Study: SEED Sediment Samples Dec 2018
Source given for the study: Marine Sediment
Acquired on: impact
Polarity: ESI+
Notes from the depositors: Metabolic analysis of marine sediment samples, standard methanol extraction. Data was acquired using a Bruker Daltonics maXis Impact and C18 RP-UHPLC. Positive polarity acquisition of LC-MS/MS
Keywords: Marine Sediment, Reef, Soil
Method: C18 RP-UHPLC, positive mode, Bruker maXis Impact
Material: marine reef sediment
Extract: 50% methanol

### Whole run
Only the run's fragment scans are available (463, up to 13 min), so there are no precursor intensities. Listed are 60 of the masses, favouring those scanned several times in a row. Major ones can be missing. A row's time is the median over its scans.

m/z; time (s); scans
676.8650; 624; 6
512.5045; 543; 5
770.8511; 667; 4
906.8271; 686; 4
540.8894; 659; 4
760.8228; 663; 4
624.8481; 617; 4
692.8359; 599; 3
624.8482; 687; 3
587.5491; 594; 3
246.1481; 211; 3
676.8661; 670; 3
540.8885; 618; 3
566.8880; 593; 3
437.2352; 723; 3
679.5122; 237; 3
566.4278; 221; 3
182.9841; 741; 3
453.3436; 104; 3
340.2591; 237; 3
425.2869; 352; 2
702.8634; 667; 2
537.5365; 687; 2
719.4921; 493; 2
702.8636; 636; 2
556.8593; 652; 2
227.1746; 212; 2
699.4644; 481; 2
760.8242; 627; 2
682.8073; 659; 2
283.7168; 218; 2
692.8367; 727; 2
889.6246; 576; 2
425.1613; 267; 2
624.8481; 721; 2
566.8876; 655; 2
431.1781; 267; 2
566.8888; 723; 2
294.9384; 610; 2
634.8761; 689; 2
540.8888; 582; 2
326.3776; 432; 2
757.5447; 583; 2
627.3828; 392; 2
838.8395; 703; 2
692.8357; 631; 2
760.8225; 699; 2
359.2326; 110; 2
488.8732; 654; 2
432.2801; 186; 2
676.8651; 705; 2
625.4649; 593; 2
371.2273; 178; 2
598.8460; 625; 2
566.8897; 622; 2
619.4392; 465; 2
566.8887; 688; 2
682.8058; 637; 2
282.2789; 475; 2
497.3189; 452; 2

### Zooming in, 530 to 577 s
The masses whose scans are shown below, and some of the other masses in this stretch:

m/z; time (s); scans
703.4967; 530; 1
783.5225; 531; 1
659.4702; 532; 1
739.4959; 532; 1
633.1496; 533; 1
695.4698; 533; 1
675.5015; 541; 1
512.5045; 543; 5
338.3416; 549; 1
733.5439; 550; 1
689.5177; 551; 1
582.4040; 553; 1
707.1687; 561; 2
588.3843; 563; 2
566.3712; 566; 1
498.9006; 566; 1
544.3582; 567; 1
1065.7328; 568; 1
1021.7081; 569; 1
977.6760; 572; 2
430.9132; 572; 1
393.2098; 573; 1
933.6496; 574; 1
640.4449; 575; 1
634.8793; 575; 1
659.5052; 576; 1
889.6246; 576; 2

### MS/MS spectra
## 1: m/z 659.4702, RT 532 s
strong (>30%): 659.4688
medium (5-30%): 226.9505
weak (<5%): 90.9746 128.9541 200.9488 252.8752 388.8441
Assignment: Best ion formula, uncertain: C34H68NaO10+. Another ion of the same compound would help confirm this.

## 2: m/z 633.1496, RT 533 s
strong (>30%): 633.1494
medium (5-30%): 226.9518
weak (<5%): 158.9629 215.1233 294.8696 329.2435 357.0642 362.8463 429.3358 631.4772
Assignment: Best ion formula, uncertain: C33H31Cl2N4O3S+. This scan alone may not settle the call.
Structure candidates for C33H30Cl2N4O3S [M+H]+, most likely first:
- Cc1cc(C)c(C2C(C#N)=C(N)N(c3ccc(Cl)c([N+](=O)[O-])c3)C3=C2C(=O)CC(C)(C)C3)cc1CSc1ccc(Cl)cc1 0.08
- Cc1cc(CSc2ccc(Cl)cc2)c(C)c(C2C(C#N)=C(N)N(c3cc([N+](=O)[O-])ccc3Cl)C3=C2C(=O)CC(C)(C)C3)c1 0.04
- Cc1cc(C)c(C2C(C#N)=C(N)N(c3cc([N+](=O)[O-])ccc3Cl)C3=C2C(=O)CC(C)(C)C3)cc1CSc1ccc(Cl)cc1 0.04
- Cc1cc(C)c(C2C(C#N)=C(N)N(c3ccc(Cl)cc3[N+](=O)[O-])C3=C2C(=O)CC(C)(C)C3)cc1CSc1ccc(Cl)cc1 0.03
- Cc1cc(CSc2ccc(Cl)cc2)c(C)c(C2C(C#N)=C(N)N(c3ccc(Cl)c([N+](=O)[O-])c3)C3=C2C(=O)CC(C)(C)C3)c1 0.03
- not listed 0.78

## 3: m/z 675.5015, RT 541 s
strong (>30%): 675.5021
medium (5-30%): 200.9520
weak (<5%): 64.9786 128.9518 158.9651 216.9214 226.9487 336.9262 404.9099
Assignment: Likely inorganic or metal-containing ion.

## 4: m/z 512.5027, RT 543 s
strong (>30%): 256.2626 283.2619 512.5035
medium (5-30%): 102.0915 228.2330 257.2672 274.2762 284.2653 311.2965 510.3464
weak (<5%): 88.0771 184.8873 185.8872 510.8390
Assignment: Ion formula C32H66NO3+; adduct and structure open. This scan alone may not settle the call.

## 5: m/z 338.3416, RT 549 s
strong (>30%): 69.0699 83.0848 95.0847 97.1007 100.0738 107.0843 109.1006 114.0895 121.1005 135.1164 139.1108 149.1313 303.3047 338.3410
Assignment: Losses from the precursor: H2O + NH3 to 303.3047. C22H44NO+; most likely C22H43NO as [M+H]+. No structure assigned. Class: Fatty Acyls.

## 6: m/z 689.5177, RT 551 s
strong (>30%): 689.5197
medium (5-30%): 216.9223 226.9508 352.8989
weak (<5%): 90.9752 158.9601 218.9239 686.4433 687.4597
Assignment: Likely inorganic or metal-containing ion.

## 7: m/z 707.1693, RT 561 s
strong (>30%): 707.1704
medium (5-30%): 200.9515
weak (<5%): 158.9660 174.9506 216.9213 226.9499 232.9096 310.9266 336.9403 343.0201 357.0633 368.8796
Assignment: Likely siloxane background ion. This scan alone may not settle the call.

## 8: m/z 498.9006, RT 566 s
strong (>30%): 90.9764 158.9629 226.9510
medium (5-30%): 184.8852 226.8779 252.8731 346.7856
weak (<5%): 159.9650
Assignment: Likely salt cluster ion.

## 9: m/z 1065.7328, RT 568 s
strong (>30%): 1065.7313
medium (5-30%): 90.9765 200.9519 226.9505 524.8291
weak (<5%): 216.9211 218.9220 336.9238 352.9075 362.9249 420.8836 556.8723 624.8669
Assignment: Best ion formula, uncertain: C56H105O18+. Another ion of the same compound would help confirm this.

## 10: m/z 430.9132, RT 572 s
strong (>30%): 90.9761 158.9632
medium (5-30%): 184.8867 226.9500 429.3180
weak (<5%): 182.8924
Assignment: Likely salt cluster ion.

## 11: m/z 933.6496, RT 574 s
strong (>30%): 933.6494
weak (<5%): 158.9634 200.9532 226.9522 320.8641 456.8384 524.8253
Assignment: Best ion formula, uncertain: C48H94NaO15+. Another ion of the same compound would help confirm this.

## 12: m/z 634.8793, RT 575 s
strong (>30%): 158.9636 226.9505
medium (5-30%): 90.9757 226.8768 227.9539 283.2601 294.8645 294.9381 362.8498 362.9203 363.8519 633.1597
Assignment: Likely salt cluster ion.

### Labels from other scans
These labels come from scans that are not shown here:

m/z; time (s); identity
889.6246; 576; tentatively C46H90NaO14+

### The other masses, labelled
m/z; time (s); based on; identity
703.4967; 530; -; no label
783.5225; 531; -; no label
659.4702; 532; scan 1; tentatively C34H68NaO10+
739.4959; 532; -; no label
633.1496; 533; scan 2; tentatively C33H31Cl2N4O3S+
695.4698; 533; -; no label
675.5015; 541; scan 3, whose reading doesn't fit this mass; no label
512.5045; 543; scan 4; probably C32H66NO3+
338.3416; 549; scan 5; probably C22H43NO [M+H]+
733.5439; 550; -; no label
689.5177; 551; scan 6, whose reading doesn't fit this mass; no label
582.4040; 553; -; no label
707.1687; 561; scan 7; probably a siloxane background ion
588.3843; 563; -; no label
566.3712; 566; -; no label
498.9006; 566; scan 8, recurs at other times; probably a salt cluster ion (perhaps background, or a peak's tail)
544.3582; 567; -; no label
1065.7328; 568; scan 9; tentatively C56H105O18+
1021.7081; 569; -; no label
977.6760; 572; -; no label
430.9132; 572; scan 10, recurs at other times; probably a salt cluster ion (perhaps background, or a peak's tail)
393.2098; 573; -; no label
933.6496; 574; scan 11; tentatively C48H94NaO15+
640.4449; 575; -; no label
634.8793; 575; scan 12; probably a salt cluster ion
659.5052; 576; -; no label